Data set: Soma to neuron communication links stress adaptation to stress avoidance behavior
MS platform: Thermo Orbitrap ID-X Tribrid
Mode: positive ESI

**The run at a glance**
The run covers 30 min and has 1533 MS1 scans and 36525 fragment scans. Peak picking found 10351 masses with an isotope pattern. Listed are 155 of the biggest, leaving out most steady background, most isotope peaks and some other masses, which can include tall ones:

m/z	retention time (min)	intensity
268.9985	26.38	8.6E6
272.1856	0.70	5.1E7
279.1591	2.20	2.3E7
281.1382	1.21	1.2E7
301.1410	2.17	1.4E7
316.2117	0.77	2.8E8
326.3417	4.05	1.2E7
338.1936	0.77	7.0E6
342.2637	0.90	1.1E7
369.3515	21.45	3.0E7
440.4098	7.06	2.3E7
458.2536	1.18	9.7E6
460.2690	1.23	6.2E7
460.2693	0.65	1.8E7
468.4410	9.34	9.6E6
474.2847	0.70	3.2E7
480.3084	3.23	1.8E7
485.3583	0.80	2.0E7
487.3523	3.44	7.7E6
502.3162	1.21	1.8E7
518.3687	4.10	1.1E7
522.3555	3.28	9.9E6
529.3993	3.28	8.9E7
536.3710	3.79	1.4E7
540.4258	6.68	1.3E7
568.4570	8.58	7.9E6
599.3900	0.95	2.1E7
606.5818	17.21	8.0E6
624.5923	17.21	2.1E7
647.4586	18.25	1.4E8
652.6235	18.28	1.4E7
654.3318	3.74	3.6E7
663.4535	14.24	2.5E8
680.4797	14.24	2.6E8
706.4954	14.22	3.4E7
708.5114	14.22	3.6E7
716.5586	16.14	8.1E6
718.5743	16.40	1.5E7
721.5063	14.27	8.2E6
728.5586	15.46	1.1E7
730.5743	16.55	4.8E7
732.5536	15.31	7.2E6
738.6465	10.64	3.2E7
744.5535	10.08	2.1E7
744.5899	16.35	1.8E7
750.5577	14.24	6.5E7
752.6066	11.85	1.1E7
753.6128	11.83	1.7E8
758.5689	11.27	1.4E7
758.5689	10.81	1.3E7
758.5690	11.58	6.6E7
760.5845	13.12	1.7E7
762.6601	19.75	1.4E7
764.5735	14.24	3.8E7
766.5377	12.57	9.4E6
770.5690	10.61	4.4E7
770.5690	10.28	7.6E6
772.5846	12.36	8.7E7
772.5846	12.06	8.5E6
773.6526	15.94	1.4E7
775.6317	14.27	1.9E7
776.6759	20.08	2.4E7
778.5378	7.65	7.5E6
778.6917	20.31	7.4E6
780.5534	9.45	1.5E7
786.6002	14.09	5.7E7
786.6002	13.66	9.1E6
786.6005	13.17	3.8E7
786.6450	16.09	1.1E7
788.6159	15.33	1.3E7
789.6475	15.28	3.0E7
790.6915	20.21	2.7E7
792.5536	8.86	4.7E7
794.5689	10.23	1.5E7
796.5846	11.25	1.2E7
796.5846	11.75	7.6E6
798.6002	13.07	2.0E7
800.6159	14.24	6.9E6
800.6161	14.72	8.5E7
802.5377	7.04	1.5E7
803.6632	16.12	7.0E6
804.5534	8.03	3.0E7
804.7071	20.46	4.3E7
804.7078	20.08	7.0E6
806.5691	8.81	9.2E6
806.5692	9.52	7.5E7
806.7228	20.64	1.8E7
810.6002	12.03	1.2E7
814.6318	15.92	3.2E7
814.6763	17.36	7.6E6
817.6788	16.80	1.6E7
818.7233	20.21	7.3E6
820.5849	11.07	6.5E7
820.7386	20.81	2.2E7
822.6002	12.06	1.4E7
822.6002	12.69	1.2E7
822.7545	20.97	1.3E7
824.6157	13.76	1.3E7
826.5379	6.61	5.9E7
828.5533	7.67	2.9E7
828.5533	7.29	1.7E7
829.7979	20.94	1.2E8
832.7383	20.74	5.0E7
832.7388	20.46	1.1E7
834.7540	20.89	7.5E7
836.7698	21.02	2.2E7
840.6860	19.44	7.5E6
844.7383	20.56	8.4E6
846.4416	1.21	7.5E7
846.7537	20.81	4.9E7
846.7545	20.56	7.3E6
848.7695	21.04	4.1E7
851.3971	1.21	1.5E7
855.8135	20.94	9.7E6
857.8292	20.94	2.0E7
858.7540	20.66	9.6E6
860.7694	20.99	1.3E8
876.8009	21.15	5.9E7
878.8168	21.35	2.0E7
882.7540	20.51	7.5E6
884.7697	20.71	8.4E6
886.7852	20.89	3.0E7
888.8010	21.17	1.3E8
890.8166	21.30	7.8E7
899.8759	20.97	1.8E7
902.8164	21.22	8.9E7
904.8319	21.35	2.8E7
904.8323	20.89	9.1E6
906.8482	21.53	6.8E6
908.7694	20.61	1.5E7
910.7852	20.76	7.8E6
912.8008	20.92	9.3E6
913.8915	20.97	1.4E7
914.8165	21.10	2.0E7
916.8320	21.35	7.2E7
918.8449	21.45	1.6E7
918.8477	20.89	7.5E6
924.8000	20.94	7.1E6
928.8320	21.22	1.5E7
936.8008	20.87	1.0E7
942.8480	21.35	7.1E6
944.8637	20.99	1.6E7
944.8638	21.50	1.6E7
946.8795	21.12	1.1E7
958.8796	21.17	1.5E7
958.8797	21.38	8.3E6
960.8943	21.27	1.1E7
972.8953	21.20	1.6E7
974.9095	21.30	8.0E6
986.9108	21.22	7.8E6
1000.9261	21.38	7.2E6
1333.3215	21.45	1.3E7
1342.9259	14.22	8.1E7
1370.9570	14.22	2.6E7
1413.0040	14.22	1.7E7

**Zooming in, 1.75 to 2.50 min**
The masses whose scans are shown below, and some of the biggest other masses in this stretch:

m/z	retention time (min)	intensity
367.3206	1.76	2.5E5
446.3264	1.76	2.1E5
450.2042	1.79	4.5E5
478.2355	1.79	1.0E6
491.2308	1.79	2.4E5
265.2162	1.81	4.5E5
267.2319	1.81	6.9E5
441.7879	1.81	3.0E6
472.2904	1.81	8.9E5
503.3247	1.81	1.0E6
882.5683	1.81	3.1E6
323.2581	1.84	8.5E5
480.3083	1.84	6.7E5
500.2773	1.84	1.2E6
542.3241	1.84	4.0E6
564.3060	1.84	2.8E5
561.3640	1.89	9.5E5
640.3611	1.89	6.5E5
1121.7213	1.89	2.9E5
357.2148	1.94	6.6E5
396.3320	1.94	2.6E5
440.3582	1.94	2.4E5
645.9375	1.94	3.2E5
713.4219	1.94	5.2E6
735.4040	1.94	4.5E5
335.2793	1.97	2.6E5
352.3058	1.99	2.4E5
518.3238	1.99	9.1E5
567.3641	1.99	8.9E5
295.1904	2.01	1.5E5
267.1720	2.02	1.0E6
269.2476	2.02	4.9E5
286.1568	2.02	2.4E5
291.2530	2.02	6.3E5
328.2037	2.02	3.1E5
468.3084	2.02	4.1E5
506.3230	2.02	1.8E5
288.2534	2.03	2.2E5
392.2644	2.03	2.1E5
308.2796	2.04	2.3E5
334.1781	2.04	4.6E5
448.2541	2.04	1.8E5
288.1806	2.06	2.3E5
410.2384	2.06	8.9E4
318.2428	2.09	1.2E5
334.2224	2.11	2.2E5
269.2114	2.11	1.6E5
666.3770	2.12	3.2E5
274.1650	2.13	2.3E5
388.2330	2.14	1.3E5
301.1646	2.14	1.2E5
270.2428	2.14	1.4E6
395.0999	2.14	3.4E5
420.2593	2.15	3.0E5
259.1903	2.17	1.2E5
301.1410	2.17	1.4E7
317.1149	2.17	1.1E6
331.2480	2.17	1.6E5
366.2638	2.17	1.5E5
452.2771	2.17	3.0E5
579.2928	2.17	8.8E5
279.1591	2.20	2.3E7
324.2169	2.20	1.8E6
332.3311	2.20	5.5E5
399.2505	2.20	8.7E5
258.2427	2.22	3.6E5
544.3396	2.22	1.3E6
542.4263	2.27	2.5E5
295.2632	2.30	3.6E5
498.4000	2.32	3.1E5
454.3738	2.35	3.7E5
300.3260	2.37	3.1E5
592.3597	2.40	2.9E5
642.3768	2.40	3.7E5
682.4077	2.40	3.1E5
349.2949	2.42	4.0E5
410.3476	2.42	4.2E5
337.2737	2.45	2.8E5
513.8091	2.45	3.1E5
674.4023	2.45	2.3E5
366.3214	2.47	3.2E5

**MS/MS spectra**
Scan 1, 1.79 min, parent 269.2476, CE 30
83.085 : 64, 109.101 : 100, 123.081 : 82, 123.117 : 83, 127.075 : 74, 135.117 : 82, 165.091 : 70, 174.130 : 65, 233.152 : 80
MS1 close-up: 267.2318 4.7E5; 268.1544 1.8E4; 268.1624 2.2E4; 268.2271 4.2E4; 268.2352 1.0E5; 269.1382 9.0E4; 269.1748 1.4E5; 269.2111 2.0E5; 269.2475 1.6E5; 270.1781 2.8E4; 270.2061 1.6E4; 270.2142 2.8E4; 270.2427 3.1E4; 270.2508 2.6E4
Tentative composition C17H33O2+. The spectrum may be mixed.
Structure candidates for C17H32O2 [M+H]+, most likely first:
0.07 10Z-Pentadecenyl acetate, CCCCC=CCCCCCCCCCOC(C)=O
0.03 9Z-Pentadecenyl acetate, CCCCCC=CCCCCCCCCOC(C)=O
0.90 not listed

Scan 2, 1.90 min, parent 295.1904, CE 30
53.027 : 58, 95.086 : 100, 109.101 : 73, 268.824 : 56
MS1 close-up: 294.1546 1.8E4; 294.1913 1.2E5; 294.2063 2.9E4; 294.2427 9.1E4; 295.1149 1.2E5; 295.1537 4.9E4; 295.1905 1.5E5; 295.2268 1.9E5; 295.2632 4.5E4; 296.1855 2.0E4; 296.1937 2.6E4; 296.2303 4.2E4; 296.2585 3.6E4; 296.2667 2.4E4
The ion is C17H27O4+.
Structure candidates, most likely first:
0.18 CCOC(=O)C(=CCC1CC=C(C)C1(C)C)C(=O)OCC as [M+H]+
0.03 COC1C=C(C)C(C)(CCC2=CC(OC)OC2=O)C(C)C1 as [M+H]+
0.03 Methynolide, CCC1OC(=O)C(C)C(O)C(C)CC(C)C(=O)C=CC1(C)O as [M+H-H2O]+
0.76 not listed

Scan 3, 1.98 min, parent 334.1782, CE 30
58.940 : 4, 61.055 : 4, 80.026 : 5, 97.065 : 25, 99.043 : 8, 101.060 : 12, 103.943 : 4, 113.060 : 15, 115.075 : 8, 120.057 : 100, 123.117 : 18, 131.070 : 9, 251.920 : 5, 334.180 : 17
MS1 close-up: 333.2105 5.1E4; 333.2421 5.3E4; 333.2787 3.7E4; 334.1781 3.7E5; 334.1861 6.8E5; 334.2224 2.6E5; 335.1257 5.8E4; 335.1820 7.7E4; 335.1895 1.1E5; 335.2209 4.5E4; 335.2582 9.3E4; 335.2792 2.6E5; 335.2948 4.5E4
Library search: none. Candidate ion formulas, none certain: C15H29NO5P+ 0.12; C16H29ClNO4+ 0.12. Fragments with one fitting formula: 131.070 C6H11O3+, 123.117 C9H15+, 113.060 C6H9O2+, 101.060 C5H9O2+, 97.065 C6H9O+. The spectrum may be mixed.

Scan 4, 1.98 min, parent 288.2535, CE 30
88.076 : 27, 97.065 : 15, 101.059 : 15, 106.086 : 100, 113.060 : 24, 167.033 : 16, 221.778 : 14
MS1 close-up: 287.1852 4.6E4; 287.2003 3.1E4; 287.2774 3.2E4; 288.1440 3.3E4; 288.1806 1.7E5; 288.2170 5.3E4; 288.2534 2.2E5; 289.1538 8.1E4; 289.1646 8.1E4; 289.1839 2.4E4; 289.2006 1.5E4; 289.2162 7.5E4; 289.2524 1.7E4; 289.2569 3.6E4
Tentatively Lauryl diethanolamide, CCCCCCCCCCCC(=O)N(CCO)CCO or a related isomer (C16H33NO3, [M+H]+). The spectrum may be mixed.
Structure candidates for C16H33NO3 [M+H]+, most likely first:
0.47 Lauryl diethanolamide, CCCCCCCCCCCC(=O)N(CCO)CCO
0.53 not listed

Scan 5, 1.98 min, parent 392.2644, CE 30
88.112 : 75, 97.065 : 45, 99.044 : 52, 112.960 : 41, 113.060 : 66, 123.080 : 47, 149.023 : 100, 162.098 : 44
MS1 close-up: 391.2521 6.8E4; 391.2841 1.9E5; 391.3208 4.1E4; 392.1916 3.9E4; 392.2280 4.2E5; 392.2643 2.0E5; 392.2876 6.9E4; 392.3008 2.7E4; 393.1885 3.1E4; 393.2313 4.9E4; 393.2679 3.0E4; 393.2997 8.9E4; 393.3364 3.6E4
Tentative composition C19H38NO7+. A better scan would help confirm this. The spectrum may be mixed.

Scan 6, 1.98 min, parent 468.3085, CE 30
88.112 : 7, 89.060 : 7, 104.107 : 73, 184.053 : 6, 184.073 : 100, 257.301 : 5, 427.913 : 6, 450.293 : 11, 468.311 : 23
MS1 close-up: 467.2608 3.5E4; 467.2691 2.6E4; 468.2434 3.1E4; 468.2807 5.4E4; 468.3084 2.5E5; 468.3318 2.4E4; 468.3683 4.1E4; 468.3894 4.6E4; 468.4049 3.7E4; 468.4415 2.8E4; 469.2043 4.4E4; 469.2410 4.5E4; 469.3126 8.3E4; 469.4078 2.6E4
The ion is C22H47NO7P+. Class: Glycerophospholipids.

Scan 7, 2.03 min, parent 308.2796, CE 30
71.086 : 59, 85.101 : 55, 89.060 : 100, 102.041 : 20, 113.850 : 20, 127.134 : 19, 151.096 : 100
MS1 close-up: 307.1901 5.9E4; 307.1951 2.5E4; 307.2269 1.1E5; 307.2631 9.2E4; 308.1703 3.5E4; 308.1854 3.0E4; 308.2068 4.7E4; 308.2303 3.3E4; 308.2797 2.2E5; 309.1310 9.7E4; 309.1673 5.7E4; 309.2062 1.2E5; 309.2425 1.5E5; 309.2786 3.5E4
Ion C16H38NO4+, likely [M+NH4]+ of C16H34O4; structure open. Class: Organooxygen compounds.
Structure candidates for C16H34O4 [M+NH4]+, most likely first:
0.48 2-[2-(2-decoxyethoxy)ethoxy]ethanol, CCCCCCCCCCOCCOCCOCCO
0.52 not listed

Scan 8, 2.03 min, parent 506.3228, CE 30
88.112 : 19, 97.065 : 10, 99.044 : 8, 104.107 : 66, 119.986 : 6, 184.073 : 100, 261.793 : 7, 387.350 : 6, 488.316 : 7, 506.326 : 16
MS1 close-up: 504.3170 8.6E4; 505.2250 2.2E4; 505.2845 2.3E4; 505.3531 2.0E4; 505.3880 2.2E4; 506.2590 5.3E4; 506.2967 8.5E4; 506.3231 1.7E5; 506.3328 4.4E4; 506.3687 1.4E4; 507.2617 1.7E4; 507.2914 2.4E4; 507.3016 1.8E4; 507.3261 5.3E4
Ion C25H49NO7P+, likely [M+H]+ of C25H48NO7P; structure open. Class: Glycerophospholipids. A better scan would help confirm this. The spectrum may be mixed.

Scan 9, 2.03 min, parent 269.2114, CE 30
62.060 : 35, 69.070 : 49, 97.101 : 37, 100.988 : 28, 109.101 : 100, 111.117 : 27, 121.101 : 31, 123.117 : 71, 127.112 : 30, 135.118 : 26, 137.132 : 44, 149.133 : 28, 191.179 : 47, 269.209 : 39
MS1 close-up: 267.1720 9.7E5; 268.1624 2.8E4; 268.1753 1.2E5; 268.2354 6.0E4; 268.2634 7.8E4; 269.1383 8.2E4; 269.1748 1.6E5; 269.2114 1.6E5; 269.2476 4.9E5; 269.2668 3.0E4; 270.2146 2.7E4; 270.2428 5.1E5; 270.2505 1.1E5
The ion is C16H29O3+.

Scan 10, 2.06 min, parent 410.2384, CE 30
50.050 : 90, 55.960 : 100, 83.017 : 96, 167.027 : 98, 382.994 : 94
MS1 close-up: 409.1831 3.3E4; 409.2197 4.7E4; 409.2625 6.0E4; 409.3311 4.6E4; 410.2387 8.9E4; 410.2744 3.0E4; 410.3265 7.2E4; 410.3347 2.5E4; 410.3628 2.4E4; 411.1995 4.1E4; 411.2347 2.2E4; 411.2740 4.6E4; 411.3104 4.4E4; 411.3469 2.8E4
Tentative composition C18H36NO9+. Another ion of the same compound would help confirm this. Some main peaks are unassigned, so the spectrum may be mixed. The spectrum may be mixed.

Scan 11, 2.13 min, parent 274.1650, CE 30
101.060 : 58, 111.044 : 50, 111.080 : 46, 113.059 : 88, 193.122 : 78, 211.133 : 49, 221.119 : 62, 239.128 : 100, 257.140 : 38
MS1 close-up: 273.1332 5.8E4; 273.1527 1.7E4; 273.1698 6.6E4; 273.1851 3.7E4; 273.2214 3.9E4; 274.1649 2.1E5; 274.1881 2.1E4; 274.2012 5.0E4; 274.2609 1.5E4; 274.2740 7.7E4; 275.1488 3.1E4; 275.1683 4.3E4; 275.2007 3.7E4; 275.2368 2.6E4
The ion is C13H24NO5+.

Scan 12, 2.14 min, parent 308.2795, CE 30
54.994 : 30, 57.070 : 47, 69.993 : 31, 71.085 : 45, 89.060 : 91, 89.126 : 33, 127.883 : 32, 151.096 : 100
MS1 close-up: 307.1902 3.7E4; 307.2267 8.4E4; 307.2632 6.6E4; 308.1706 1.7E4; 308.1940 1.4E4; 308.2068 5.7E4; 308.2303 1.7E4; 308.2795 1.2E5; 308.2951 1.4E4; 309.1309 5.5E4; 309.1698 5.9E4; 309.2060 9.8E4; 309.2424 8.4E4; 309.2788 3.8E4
Ion C16H38NO4+, likely [M+NH4]+ of C16H34O4; structure open.
Structure candidates for C16H34O4 [M+NH4]+, most likely first:
0.48 2-[2-(2-decoxyethoxy)ethoxy]ethanol, CCCCCCCCCCOCCOCCOCCO
0.52 not listed

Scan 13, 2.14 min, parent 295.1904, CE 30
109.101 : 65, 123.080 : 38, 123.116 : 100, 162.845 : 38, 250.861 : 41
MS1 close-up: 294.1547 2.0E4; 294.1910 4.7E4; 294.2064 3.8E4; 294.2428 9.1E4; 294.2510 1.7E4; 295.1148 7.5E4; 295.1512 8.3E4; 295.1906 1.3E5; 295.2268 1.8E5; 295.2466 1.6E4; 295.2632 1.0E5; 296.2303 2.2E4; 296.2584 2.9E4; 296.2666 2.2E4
The ion is C17H27O4+.

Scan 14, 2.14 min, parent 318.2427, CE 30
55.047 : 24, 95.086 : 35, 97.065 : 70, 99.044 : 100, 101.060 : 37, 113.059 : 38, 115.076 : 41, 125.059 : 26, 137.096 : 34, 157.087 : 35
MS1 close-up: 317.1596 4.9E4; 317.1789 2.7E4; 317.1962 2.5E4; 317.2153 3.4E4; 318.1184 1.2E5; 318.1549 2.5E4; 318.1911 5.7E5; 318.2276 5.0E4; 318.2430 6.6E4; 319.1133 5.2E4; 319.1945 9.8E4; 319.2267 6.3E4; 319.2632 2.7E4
The ion is C20H32NO2+.

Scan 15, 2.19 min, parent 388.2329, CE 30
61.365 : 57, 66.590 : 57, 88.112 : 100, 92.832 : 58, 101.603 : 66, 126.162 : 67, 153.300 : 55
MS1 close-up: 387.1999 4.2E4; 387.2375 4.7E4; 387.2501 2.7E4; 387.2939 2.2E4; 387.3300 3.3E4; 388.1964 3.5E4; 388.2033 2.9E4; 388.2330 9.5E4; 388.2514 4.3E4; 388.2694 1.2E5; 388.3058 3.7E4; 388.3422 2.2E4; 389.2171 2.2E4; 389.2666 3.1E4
Tentative composition C19H34NO7+. Another ion of the same compound would help confirm this. Some main peaks are unassigned, so the spectrum may be mixed. The spectrum may be mixed.

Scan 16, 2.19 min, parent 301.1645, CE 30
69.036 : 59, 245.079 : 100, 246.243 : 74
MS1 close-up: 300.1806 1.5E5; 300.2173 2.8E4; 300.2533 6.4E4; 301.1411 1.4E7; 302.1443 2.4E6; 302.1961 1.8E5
Tentative composition C15H25O6+. A better scan would help confirm this. The spectrum may be mixed.

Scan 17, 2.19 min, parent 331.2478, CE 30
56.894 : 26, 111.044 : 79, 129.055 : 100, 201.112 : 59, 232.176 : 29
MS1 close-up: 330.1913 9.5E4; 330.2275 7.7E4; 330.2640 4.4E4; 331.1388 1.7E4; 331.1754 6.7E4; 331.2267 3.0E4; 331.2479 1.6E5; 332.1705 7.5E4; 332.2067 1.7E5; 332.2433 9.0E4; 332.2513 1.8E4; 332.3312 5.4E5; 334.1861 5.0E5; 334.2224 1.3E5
Tentative composition C18H35O5+.

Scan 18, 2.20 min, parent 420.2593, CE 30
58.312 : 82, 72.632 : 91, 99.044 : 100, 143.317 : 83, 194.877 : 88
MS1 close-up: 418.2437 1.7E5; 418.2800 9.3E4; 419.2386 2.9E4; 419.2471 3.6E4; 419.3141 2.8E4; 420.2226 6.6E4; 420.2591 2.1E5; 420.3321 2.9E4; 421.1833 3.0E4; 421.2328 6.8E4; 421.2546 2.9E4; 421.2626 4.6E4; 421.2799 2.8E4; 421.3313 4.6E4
Tentative composition C20H38NO8+. A better scan would help confirm this. Some main peaks are unassigned, so the spectrum may be mixed.

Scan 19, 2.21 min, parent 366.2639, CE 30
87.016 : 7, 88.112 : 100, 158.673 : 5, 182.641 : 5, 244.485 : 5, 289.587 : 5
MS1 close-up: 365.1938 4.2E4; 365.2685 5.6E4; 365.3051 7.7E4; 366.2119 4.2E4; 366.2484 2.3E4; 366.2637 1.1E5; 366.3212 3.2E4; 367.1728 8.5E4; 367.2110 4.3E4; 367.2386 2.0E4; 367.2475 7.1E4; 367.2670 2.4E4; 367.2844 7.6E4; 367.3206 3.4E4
Tentative composition C21H36NO4+. A better scan would help confirm this. The spectrum may be mixed.

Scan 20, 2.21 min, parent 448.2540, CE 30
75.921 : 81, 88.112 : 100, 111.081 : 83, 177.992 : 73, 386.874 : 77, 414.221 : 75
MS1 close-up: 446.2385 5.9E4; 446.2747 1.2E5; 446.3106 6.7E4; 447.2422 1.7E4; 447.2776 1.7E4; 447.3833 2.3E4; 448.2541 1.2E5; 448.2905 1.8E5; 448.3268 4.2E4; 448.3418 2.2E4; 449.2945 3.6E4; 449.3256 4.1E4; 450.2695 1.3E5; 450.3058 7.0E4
The ion is C21H38NO9+. A better scan would help confirm this. Some main peaks are unassigned, so the spectrum may be mixed. The spectrum may be mixed.

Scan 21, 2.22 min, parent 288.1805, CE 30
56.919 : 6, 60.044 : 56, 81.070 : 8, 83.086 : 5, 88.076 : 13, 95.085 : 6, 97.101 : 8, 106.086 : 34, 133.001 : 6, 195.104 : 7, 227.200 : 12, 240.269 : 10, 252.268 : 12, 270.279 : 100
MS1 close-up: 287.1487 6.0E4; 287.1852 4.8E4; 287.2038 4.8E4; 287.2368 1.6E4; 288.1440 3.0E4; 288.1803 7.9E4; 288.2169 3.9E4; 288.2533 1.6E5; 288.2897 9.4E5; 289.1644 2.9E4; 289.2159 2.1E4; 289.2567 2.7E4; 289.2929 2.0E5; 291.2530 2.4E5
Tentative composition C14H26NO5+. A better scan would help confirm this. The spectrum may be mixed.

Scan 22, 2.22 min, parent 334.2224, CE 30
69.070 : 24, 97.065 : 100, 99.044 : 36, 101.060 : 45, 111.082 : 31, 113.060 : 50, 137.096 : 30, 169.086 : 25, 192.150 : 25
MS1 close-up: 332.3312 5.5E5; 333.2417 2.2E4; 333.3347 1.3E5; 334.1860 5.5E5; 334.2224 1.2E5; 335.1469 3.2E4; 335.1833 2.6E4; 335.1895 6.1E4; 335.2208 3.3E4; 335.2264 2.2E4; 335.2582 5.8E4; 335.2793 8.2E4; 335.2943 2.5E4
The ion is C16H32NO6+.

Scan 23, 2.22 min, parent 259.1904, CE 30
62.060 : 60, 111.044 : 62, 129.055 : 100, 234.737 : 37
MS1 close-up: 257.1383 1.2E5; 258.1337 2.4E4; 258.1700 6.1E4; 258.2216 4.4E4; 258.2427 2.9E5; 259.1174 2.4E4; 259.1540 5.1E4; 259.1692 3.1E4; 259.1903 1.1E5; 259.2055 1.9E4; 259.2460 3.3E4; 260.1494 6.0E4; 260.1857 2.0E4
Tentatively dibutyladipate, CCCCOC(=O)CCCCC(=O)OCCCC or a related isomer (C14H26O4, [M+H]+). The spectrum may be mixed.
Structure candidates for C14H26O4 [M+H]+, most likely first:
0.32 dibutyladipate, CCCCOC(=O)CCCCC(=O)OCCCC
0.07 Diisobutyl adipate, CC(C)COC(=O)CCCCC(=O)OCC(C)C
0.61 not listed

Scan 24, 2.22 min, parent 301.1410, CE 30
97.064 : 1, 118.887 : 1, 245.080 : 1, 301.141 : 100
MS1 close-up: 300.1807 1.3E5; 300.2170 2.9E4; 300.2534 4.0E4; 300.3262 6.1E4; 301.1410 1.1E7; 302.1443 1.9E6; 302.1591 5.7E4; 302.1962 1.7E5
The ion is C16H22NaO4+. A better scan would help confirm this.

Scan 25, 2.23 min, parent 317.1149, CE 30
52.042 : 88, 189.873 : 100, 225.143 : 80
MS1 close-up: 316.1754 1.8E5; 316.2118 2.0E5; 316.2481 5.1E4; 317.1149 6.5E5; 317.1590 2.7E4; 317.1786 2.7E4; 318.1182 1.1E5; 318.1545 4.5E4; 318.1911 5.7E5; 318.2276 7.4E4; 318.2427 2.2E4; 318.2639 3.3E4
Elutes with scan 24, and together they fit one molecule, C16H22O4, as [M+Na]+ there and [M+K]+ here. That would make the ion C16H22KO4+.

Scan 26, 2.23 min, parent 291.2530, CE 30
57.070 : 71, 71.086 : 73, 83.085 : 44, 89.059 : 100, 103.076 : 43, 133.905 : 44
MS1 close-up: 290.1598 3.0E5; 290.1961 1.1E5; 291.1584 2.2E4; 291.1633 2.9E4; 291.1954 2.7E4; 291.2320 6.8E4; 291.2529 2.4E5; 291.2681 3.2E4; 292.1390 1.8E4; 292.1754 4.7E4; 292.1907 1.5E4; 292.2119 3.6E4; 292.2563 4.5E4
Ion C16H35O4+, likely [M+H]+ of C16H34O4; structure open.

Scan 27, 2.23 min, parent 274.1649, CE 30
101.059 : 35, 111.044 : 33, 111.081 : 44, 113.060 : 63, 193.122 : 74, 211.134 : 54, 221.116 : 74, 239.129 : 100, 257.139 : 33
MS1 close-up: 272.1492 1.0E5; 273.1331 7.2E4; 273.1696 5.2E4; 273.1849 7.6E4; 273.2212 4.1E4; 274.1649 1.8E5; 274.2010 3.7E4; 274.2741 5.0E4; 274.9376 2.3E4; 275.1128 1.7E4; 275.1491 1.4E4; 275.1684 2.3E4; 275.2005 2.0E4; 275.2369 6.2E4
Ion C13H24NO5+, likely [M+NH4]+ of C13H20O5; structure open.
Structure candidates for C13H20O5 [M+NH4]+, most likely first:
0.20 CC1CC(C)(C2OC(=O)C(C)C(O)C2C)OC1=O
0.08 CC(=O)C1(C)CC2(O)CC(C)(C(C)=O)OC2(C)O1
0.72 not listed

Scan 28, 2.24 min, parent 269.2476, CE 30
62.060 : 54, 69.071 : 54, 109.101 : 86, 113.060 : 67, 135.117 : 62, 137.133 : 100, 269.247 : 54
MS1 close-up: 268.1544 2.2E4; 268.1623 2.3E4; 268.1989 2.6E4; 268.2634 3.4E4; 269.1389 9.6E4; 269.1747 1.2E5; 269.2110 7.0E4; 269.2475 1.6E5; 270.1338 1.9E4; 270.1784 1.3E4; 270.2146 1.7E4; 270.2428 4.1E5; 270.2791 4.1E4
Tentative composition C17H33O2+. The spectrum may be mixed.
Structure candidates for C17H32O2 [M+H]+, most likely first:
0.10 2,4-Heptadecanedione, CCCCCCCCCCCCCC(=O)CC(C)=O
0.03 [(E)-10-methyltetradec-8-enyl] acetate, CCCCC(C)C=CCCCCCCCOC(C)=O
0.87 not listed

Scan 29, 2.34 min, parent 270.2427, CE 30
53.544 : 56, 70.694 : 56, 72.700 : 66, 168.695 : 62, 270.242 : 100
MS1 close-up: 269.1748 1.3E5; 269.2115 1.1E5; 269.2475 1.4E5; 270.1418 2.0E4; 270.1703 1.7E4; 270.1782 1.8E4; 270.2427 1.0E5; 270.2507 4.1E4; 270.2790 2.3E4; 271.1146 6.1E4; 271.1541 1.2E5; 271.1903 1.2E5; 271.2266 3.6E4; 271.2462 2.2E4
The ion is C16H32NO2+. A better scan would help confirm this. Some main peaks are unassigned, so the spectrum may be mixed. The spectrum may be mixed.

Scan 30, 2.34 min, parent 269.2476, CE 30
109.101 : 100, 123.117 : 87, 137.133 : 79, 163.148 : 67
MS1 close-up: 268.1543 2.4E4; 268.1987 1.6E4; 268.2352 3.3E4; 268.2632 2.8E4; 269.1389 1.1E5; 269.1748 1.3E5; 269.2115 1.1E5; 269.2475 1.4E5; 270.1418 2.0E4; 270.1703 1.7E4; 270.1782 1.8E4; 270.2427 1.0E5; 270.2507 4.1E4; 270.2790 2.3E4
The ion is C17H33O2+.
Structure candidates for C17H32O2 [M+H]+, most likely first:
0.18 CCC1(O)CCC2C(C)(C)CCCC2(C)C1CCO
0.82 not listed

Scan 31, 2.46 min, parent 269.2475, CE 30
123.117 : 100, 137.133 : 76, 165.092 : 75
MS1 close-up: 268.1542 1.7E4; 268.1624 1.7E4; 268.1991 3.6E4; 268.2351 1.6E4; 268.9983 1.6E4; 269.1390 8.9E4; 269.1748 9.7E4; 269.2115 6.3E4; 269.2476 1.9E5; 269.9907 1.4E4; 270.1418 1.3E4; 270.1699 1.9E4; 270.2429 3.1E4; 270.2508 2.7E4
The ion is C17H33O2+.

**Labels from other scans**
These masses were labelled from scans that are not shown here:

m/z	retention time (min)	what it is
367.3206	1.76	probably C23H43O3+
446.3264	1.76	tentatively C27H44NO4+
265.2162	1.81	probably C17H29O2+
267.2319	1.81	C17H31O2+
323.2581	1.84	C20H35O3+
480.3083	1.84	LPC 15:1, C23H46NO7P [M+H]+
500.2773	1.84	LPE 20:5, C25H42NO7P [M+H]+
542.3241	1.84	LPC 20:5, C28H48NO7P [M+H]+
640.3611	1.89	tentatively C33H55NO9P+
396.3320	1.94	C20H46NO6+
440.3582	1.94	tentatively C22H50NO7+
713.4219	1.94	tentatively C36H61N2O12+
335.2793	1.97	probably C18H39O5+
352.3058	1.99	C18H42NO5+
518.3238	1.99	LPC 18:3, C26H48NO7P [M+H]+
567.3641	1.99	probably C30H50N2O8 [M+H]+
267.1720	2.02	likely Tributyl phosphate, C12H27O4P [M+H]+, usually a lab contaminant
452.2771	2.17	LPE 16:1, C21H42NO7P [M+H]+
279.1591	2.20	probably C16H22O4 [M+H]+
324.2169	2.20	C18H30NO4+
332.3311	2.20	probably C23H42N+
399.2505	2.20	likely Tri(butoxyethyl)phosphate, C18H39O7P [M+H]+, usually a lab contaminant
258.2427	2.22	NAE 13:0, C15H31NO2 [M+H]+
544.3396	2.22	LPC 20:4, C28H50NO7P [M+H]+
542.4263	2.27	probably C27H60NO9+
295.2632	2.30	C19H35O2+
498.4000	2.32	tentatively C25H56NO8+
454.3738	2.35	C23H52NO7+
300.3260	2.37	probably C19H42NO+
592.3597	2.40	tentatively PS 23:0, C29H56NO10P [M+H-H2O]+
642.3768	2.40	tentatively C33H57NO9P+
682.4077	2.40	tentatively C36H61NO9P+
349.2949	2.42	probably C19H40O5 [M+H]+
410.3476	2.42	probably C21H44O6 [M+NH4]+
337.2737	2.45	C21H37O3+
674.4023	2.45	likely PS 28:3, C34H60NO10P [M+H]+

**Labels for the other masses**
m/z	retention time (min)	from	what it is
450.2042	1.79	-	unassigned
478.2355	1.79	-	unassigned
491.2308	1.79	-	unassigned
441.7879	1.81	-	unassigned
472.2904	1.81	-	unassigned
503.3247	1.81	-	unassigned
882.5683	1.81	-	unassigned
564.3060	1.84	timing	probably [M+Na]+ of the molecule that gives 542.3241 (LPC 20:5)
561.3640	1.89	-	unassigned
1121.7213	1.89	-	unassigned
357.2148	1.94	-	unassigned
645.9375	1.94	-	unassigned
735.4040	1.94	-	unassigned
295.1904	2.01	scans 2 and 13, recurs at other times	C17H27O4+ (perhaps background, or a peak's tail)
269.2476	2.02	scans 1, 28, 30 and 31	tentatively C17H33O2+ (the spectrum may be mixed)
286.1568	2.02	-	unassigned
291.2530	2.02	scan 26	probably C16H34O4 [M+H]+
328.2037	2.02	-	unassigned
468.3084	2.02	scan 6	C22H47NO7P+
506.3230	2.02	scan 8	probably C25H48NO7P [M+H]+ (the spectrum may be mixed)
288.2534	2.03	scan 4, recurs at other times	tentatively Lauryl diethanolamide or an isomer, C16H33NO3 [M+H]+ (the spectrum may be mixed), usually a lab contaminant (perhaps background, or a peak's tail)
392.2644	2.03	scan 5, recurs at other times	tentatively C19H38NO7+ (the spectrum may be mixed) (perhaps background, or a peak's tail)
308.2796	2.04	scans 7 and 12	probably C16H34O4 [M+NH4]+
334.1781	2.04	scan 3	unassigned
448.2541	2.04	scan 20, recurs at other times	probably C21H38NO9+ (the spectrum may be mixed) (perhaps background, or a peak's tail)
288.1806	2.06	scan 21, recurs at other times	tentatively C14H26NO5+ (the spectrum may be mixed) (perhaps background, or a peak's tail)
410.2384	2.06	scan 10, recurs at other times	tentatively C18H36NO9+ (the spectrum may be mixed) (perhaps background, or a peak's tail)
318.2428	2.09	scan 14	C20H32NO2+
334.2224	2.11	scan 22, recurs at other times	C16H32NO6+ (perhaps background, or a peak's tail)
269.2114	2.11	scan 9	C16H29O3+
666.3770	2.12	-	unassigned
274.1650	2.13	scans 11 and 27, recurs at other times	probably C13H20O5 [M+NH4]+ (perhaps background, or a peak's tail)
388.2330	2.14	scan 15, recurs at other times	tentatively C19H34NO7+ (the spectrum may be mixed) (perhaps background, or a peak's tail)
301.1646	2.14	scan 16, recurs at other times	tentatively C15H25O6+ (the spectrum may be mixed) (perhaps background, or a peak's tail)
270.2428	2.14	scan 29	probably C16H32NO2+ (the spectrum may be mixed)
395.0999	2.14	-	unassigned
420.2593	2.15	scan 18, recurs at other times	tentatively C20H38NO8+ (the spectrum may be mixed) (perhaps background, or a peak's tail)
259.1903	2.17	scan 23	tentatively dibutyladipate or an isomer, C14H26O4 [M+H]+ (the spectrum may be mixed), usually a lab contaminant
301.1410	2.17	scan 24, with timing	probably [M+Na]+ of the molecule that gives 279.1591 (C16H22O4)
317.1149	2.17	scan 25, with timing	probably [M+K]+ of the molecule that gives 279.1591 (C16H22O4)
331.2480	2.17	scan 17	tentatively C18H35O5+
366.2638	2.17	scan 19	tentatively C21H36NO4+ (the spectrum may be mixed)
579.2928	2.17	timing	probably [2M+Na]+ of the molecule that gives 279.1591 (C16H22O4)
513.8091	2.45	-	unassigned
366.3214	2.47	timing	probably [M+NH4]+ of the molecule that gives 349.2949 (C19H40O5)

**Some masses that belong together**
- At 1.84 min, 2 masses probably come from one molecule, LPC 20:5 (C28H48NO7P): 542.3241 [M+H]+ and 564.3060 [M+Na]+.
- At 2.20 min, 4 masses probably come from one molecule, C16H22O4: 279.1591 [M+H]+, 301.1410 [M+Na]+, 317.1149 [M+K]+ and 579.2928 [2M+Na]+.
- At 2.42 min, 2 masses probably come from one molecule, C19H40O5: 349.2949 [M+H]+ and 366.3214 [M+NH4]+.